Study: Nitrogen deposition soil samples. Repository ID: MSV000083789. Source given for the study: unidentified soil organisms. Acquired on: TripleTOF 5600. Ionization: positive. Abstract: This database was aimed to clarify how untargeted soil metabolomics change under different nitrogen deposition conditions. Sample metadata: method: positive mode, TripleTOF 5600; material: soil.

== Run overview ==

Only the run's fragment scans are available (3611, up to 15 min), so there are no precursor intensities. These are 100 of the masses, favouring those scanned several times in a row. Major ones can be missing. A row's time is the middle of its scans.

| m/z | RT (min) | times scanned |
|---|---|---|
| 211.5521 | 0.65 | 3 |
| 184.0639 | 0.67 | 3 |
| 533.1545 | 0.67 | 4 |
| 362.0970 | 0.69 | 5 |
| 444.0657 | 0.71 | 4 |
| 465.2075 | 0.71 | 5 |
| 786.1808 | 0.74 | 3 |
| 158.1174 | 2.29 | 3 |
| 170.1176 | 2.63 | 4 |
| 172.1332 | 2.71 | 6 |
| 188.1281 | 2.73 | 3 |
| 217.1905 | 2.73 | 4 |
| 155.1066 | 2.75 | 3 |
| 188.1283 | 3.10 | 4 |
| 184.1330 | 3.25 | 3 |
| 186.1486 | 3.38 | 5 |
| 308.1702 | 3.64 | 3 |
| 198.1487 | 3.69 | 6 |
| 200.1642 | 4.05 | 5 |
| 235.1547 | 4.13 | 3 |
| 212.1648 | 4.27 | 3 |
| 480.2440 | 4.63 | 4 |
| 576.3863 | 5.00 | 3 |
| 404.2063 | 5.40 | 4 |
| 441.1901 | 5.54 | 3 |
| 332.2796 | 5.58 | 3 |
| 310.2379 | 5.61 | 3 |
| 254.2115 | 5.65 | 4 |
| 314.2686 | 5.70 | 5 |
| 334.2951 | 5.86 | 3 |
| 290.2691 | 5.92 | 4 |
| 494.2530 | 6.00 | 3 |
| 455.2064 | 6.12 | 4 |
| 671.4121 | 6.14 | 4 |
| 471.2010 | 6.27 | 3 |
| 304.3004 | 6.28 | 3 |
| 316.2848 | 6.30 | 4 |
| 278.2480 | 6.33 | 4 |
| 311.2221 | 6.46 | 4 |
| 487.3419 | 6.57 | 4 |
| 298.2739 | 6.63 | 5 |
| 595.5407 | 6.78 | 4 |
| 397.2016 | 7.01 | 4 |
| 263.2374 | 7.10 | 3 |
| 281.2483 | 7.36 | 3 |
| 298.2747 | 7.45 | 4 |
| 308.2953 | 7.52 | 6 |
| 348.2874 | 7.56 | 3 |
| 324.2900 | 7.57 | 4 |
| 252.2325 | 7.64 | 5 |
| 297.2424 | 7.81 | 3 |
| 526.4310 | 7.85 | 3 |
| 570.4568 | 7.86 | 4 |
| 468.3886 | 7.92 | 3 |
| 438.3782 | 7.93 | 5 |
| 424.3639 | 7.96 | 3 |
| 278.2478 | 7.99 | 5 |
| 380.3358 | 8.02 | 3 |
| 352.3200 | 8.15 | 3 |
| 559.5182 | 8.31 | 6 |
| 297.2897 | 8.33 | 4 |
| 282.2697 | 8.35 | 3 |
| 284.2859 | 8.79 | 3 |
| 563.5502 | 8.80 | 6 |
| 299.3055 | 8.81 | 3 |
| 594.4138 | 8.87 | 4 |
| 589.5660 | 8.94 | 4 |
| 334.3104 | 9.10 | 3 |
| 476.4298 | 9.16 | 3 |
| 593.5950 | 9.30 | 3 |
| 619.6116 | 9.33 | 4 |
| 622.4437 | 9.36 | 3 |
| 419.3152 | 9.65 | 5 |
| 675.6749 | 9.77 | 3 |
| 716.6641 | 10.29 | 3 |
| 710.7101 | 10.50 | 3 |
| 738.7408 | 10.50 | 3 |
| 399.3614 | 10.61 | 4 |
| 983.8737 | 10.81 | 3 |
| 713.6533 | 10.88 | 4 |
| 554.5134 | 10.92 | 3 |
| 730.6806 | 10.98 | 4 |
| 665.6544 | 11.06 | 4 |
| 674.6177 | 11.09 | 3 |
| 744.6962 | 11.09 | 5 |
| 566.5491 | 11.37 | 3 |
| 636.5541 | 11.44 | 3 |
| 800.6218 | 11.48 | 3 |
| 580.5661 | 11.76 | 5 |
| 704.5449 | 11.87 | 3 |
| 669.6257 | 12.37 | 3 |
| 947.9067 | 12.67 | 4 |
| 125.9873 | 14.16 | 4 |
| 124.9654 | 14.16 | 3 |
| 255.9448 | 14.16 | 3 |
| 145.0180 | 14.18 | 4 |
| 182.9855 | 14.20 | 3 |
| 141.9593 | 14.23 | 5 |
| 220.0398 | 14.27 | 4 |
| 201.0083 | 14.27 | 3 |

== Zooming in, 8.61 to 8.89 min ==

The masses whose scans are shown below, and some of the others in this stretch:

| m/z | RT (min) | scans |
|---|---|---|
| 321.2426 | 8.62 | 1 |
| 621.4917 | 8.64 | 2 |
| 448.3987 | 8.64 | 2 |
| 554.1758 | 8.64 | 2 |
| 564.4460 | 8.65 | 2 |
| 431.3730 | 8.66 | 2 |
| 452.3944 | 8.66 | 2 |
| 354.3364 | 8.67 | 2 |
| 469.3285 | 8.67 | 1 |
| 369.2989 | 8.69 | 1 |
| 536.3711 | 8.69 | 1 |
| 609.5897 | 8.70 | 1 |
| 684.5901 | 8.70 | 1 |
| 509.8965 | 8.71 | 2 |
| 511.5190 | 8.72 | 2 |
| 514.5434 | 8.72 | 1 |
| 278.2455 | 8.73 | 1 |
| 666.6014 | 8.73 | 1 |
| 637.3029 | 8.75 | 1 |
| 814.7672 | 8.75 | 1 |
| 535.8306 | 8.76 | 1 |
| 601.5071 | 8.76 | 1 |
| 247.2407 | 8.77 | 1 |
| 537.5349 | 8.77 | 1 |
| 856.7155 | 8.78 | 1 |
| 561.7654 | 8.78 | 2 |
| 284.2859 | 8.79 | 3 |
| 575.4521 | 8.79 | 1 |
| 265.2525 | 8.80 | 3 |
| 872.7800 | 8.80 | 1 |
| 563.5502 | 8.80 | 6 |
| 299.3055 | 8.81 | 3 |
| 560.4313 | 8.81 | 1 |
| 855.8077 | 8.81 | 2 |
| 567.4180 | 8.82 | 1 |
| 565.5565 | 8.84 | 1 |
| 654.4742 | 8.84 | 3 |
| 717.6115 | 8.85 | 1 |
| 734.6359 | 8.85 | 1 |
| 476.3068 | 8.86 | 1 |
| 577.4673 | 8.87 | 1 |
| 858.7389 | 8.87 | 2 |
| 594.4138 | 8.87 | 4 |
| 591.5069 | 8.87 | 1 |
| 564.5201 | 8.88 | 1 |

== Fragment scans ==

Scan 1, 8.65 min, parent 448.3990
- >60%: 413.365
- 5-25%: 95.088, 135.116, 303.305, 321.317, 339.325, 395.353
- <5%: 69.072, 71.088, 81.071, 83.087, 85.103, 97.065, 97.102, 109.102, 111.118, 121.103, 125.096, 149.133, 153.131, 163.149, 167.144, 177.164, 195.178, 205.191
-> Tentatively the lipid MG 22:0;O (C25H50O5, [M+NH4]+). Estimated probability 0.67.
Annotated peaks: 413.365 = C25H49O4+; 395.353 = C25H47O3+; 339.325 = C22H43O2+; 321.317 = C22H41O+; 303.305 = C22H39+; 135.116 = C10H15+; 97.102 = C7H13+; 83.087 = C6H11+

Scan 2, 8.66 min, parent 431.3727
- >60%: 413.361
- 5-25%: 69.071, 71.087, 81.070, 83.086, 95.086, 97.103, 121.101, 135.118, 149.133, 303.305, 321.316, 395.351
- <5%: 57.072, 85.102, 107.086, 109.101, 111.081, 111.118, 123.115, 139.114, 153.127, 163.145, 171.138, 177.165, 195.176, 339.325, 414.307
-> Comes out with scan 1, and the two masses fit one molecule, C25H50O5, as [M+NH4]+ there and [M+H]+ here. The ion is then C25H51O5+.
Annotated peaks: 413.361 = C25H49O4+; 395.351 = C25H47O3+; 321.316 = C22H41O+; 303.305 = C22H39+; 171.138 = C10H19O2+; 149.133 = C11H17+; 135.118 = C10H15+; 121.101 = C9H13+; 109.101 = C8H13+; 97.103 = C7H13+; 95.086 = C7H11+; 85.102 = C6H13+; 83.086 = C6H11+; 81.070 = C6H9+; 71.087 = C5H11+; 69.071 = C5H9+

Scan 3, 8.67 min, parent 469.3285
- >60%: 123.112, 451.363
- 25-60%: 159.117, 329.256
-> Comes out with scan 1, and the two masses fit one molecule, C25H50O5, as [M+NH4]+ there and [M+K]+ here. So this ion is probably C25H50KO5+.

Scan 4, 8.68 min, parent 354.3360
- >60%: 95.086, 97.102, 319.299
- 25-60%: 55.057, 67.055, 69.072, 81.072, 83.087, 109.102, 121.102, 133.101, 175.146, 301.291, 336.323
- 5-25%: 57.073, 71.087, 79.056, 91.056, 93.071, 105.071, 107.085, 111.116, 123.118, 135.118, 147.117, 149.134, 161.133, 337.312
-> The ion is C22H44NO2+. Estimated probability 0.99.
Annotated peaks: 337.312 = C22H41O2+; 319.299 = C22H39O+; 301.291 = C22H37+; 161.133 = C12H17+; 149.134 = C11H17+; 147.117 = C11H15+; 135.118 = C10H15+; 133.101 = C10H13+; 123.118 = C9H15+; 121.102 = C9H13+; 111.116 = C8H15+; 109.102 = C8H13+; 107.085 = C8H11+; 105.071 = C8H9+; 97.102 = C7H13+; 95.086 = C7H11+; 93.071 = C7H9+; 91.056 = C7H7+; 83.087 = C6H11+; 79.056 = C6H7+; 69.072 = C5H9+; 67.055 = C5H7+

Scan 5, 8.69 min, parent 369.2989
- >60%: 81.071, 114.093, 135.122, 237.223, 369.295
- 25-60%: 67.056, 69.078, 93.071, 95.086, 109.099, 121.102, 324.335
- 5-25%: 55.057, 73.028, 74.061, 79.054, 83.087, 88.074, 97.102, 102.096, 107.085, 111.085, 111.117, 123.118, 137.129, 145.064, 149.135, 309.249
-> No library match. No formula scored well. By mass alone: 123.118 C9H15+, 114.093 C6H12NO+, 111.117 C8H15+, 97.102 C7H13+, 95.086 C7H11+, 93.071 C7H9+, 83.087 C6H11+, 81.071 C6H9+, 74.061 C3H8NO+, 73.028 C3H5O2+, 67.056 C5H7+.

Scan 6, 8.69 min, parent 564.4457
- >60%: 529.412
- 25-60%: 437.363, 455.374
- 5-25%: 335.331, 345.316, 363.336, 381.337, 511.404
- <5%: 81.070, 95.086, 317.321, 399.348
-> C30H62NO8+; most likely C30H58O8 as [M+NH4]+. No structure assigned. Estimated probability 0.99. Class: Glycerolipids.
Chance of each structure for C30H58O8 [M+NH4]+: bis(2,3-dihydroxypropyl) tetracosanedioate, O=C(CCCCCCCCCCCCCCCCCCCCCCC(=O)OCC(O)CO)OCC(O)CO (0.49); O=C(CCCCCCCCCCCCCCCCCCCCCCC(=O)OC(CO)CO)OC(CO)CO (in silico) (0.03); not listed (0.48)
Annotated peaks: 529.412 = C30H57O7+; 511.404 = C30H55O6+; 455.374 = C27H51O5+; 437.363 = C27H49O4+

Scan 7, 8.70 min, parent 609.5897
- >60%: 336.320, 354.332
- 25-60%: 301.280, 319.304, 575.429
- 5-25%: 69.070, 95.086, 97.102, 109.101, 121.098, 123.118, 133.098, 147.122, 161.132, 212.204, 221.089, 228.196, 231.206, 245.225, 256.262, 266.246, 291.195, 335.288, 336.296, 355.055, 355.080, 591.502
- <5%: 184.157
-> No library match. No formula scored well. By mass alone: 123.118 C9H15+, 97.102 C7H13+, 95.086 C7H11+, 69.070 C5H9+.

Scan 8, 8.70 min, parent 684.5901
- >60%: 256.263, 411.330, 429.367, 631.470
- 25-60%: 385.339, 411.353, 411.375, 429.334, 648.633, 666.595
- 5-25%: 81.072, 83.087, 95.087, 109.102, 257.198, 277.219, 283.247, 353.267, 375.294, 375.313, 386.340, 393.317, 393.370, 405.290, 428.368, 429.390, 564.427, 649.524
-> Best ion formula, uncertain: C44H78NO4+. This ion alone may not settle the call. Estimated probability 0.69.
Annotated peaks: 429.334 = C28H45O3+; 411.330 = C28H43O2+; 393.370 = C26H49O2+; 353.267 = C21H37O4+; 277.219 = C18H29O2+; 256.263 = C16H34NO+; 109.102 = C8H13+; 95.087 = C7H11+; 83.087 = C6H11+

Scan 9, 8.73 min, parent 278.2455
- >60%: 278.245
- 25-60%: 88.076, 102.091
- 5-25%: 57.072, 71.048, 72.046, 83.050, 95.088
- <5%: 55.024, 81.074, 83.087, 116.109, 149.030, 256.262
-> Likely Palmitamide, CCCCCCCCCCCCCCCC(N)=O or a close isomer (C16H33NO, [M+Na]+). Estimated probability 0.82. Class: Fatty Acyls. This ion alone may not settle the call.
Annotated peaks: 278.245 = C16H33NNaO+ (precursor); 102.091 = C5H12NO+; 88.076 = C4H10NO+; 83.087 = C6H11+; 83.050 = C5H7O+; 72.046 = C3H6NO+; 71.048 = C4H7O+

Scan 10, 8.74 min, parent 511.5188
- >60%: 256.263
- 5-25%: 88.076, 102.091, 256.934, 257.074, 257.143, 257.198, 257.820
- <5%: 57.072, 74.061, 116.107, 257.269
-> Appears at about the same time as scan 9, and the two masses fit one molecule, C16H33NO, as [M+Na]+ there and [2M+H]+ here. The ion is then C32H67N2O2+.
Annotated peaks: 256.263 = C16H34NO+; 116.107 = C6H14NO+; 102.091 = C5H12NO+; 88.076 = C4H10NO+

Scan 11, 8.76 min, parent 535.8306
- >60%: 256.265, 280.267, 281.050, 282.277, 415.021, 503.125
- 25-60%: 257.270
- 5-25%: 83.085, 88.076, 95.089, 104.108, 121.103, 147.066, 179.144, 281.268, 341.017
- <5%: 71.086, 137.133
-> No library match. No formula scored well. By mass alone: 104.108 C5H14NO+, 88.076 C4H10NO+, 83.085 C6H11+. Possible markers: 104.108 (choline).

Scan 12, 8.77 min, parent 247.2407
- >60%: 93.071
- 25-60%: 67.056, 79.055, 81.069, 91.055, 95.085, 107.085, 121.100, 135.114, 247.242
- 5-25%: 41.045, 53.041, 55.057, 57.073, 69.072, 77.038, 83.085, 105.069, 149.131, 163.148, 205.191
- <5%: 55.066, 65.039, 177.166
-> The ion is C18H31+. Estimated probability 1.00.
Annotated peaks: 247.242 = C18H31+ (precursor); 163.148 = C12H19+; 107.085 = C8H11+; 105.069 = C8H9+; 95.085 = C7H11+; 93.071 = C7H9+; 91.055 = C7H7+; 83.085 = C6H11+; 81.069 = C6H9+; 79.055 = C6H7+; 77.038 = C6H5+; 69.072 = C5H9+; 67.056 = C5H7+

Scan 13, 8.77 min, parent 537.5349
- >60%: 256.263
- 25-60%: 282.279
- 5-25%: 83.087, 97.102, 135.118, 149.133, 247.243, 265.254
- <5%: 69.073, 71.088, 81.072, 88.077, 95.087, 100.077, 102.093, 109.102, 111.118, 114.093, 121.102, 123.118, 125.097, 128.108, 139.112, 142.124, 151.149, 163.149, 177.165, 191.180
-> The ion is C34H69N2O2+. Estimated probability 0.96. Class: Fatty Acyls.
Annotated peaks: 282.279 = C18H36NO+; 265.254 = C18H33O+; 256.263 = C16H34NO+; 247.243 = C18H31+; 149.133 = C11H17+; 135.118 = C10H15+; 121.102 = C9H13+; 111.118 = C8H15+; 109.102 = C8H13+; 97.102 = C7H13+; 95.087 = C7H11+

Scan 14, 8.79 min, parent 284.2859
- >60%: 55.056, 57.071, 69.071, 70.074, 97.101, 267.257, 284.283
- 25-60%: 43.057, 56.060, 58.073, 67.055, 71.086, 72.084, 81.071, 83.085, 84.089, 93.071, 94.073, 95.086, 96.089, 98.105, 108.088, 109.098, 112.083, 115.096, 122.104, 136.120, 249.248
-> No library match. No formula scored well. Neutral losses: H2O + NH3 to 249.248. By mass alone: 83.085 C6H11+, 81.071 C6H9+, 71.086 C5H11+, 69.071 C5H9+, 67.055 C5H7+, 57.071 C4H9+, 55.056 C4H7+.

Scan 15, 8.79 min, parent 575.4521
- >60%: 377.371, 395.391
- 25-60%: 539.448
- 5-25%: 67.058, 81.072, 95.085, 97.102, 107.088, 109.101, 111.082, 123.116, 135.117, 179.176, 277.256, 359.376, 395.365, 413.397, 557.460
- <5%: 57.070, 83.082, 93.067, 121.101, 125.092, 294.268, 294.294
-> C32H63O8+; most likely C32H62O8 as [M+H]+. No structure assigned. Estimated probability 0.91. Class: Fatty Acyls.
Chance of each structure for C32H62O8 [M+H]+: 1-(O-Glucopyranosyl)-3-keto-25R-hexacosanol, CC(O)CCCCCCCCCCCCCCCCCCCCCC(=O)CCOC1OC(CO)C(O)C(O)C1O (0.31); not listed (0.69)
Annotated peaks: 413.397 = C26H53O3+; 395.391 = C26H51O2+; 395.365 = C29H47+; 277.256 = C19H33O+; 135.117 = C10H15+; 123.116 = C9H15+; 111.082 = C7H11O+; 109.101 = C8H13+; 97.102 = C7H13+; 95.085 = C7H11+

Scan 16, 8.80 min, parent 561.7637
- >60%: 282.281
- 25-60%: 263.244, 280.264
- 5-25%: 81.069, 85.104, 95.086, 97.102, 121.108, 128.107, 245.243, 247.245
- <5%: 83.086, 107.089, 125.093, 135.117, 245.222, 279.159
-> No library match. No formula scored well. By mass alone: 97.102 C7H13+, 95.086 C7H11+.

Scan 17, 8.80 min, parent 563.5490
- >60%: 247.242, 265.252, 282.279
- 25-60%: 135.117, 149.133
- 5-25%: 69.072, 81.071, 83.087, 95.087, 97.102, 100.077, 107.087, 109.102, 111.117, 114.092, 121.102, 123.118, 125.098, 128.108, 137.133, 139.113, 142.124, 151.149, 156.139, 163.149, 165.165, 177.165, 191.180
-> The ion is C36H71N2O2+. Estimated probability 1.00. Class: Fatty Acyls.
Annotated peaks: 282.279 = C18H36NO+; 265.252 = C18H33O+; 247.242 = C18H31+; 191.180 = C14H23+; 177.165 = C13H21+; 165.165 = C12H21+; 163.149 = C12H19+; 156.139 = C9H18NO+; 151.149 = C11H19+; 149.133 = C11H17+; 142.124 = C8H16NO+; 139.113 = C9H15O+; 137.133 = C10H17+; 135.117 = C10H15+; 128.108 = C7H14NO+; 125.098 = C8H13O+; 123.118 = C9H15+; 121.102 = C9H13+; 114.092 = C6H12NO+; 111.117 = C8H15+; 109.102 = C8H13+; 107.087 = C8H11+; 100.077 = C5H10NO+; 97.102 = C7H13+; 95.087 = C7H11+; 83.087 = C6H11+; 81.071 = C6H9+

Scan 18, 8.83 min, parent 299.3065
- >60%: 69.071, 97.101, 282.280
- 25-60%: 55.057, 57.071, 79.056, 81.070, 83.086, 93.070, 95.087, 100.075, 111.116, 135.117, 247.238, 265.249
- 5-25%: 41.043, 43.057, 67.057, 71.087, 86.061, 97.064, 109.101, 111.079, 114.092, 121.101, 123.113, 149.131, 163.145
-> Best ion formula, uncertain: C18H39N2O+. Estimated probability 0.63.
Chance of each structure for C18H38N2O [M+H]+: 12-aminooctadecanamide, CCCCCCC(N)CCCCCCCCCCC(N)=O (0.15); not listed (0.85)
Annotated peaks: 282.280 = C18H36NO+; 135.117 = C10H15+; 121.101 = C9H13+; 114.092 = C6H12NO+; 111.116 = C8H15+; 111.079 = C7H11O+; 109.101 = C8H13+; 100.075 = C5H10NO+; 97.101 = C7H13+; 97.064 = C6H9O+; 95.087 = C7H11+; 93.070 = C7H9+; 86.061 = C4H8NO+; 83.086 = C6H11+; 81.070 = C6H9+; 79.056 = C6H7+; 71.087 = C5H11+; 69.071 = C5H9+; 57.071 = C4H9+

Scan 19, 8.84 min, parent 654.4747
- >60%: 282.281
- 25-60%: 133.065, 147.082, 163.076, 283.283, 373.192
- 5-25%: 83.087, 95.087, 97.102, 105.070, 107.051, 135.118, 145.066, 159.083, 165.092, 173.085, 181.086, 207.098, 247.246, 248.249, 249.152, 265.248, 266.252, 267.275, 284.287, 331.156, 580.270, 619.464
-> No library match. No formula scored well. By mass alone: 135.118 C10H15+, 97.102 C7H13+, 95.087 C7H11+.

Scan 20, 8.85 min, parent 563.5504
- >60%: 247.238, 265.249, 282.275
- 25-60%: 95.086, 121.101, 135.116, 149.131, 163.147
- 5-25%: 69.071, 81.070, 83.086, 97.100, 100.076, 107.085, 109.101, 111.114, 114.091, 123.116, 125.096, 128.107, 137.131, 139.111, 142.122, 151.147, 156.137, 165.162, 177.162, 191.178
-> The ion is C36H71N2O2+. A better scan would help confirm this. Estimated probability 0.98.
Annotated peaks: 247.238 = C13H31N2O2+; 191.178 = C14H23+; 156.137 = C9H18NO+; 149.131 = C11H17+; 142.122 = C8H16NO+; 139.111 = C9H15O+; 137.131 = C10H17+; 135.116 = C10H15+; 128.107 = C7H14NO+; 125.096 = C8H13O+; 123.116 = C9H15+; 121.101 = C9H13+; 114.091 = C6H12NO+; 109.101 = C8H13+; 107.085 = C8H11+; 100.076 = C5H10NO+; 97.100 = C7H13+; 95.086 = C7H11+; 83.086 = C6H11+; 81.070 = C6H9+; 69.071 = C5H9+

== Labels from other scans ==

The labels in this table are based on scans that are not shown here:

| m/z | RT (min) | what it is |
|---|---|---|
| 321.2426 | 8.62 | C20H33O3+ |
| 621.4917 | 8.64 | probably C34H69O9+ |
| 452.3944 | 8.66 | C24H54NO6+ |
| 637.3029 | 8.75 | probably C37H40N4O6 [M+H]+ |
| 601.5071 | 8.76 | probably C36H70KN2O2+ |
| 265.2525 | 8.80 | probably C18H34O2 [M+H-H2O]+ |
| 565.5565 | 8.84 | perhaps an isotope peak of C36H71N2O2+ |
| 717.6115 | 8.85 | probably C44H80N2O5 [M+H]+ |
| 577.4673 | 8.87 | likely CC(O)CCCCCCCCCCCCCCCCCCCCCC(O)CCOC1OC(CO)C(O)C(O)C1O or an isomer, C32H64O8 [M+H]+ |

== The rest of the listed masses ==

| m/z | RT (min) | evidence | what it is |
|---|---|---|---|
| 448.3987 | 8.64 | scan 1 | tentatively MG 22:0;O, C25H50O5 [M+NH4]+ |
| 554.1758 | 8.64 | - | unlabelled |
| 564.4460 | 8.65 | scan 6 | probably C30H58O8 [M+NH4]+ |
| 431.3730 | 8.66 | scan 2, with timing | probably [M+H]+ of the molecule that gives 448.3987 (tentatively MG 22:0;O) |
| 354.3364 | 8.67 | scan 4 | C22H44NO2+ |
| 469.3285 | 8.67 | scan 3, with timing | probably [M+K]+ of the molecule that gives 448.3987 (tentatively MG 22:0;O) |
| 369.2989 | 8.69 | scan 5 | unlabelled |
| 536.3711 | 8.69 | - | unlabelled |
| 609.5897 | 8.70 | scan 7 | unlabelled |
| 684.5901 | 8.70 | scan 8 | tentatively C44H78NO4+ |
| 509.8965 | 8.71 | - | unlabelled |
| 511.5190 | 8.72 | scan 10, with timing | probably [2M+H]+ of the molecule that gives 278.2455 (likely Palmitamide or an isomer), usually a lab contaminant |
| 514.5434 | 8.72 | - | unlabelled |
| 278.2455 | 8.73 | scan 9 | likely Palmitamide or an isomer, C16H33NO [M+Na]+, usually a lab contaminant |
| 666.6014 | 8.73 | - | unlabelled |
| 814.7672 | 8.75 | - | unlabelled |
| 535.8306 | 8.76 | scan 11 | unlabelled |
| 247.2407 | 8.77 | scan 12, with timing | probably [M+H-2H2O]+ of the molecule that gives 265.2525 (C18H34O2) |
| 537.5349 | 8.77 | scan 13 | C34H69N2O2+ |
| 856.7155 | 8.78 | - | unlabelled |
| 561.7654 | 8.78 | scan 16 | unlabelled |
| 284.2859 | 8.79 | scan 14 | unlabelled |
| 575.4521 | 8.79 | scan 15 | probably C32H62O8 [M+H]+ |
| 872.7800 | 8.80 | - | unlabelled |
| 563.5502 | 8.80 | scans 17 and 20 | C36H71N2O2+ |
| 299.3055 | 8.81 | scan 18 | tentatively C18H39N2O+ |
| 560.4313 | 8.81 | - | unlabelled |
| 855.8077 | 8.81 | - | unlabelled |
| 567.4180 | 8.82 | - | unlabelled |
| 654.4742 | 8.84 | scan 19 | unlabelled |
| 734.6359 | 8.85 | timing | probably [M+NH4]+ of the molecule that gives 717.6115 (C44H80N2O5) |
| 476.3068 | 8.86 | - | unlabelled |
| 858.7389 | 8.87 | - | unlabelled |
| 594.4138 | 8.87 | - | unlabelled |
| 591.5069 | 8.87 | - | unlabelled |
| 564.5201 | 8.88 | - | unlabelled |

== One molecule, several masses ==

- At 8.64 min, 3 masses probably come from one molecule, tentatively MG 22:0;O (C25H50O5): 448.3987 [M+NH4]+, 431.3730 [M+H]+ and 469.3285 [M+K]+.
- At 8.73 min, 2 masses probably come from one molecule, likely Palmitamide or an isomer (C16H33NO), usually a lab contaminant: 278.2455 [M+Na]+ and 511.5190 [2M+H]+.
- At 8.80 min, 2 masses probably come from one molecule, C18H34O2: 265.2525 [M+H-H2O]+ and 247.2407 [M+H-2H2O]+.
- At 8.85 min, 2 masses probably come from one molecule, C44H80N2O5: 717.6115 [M+H]+ and 734.6359 [M+NH4]+.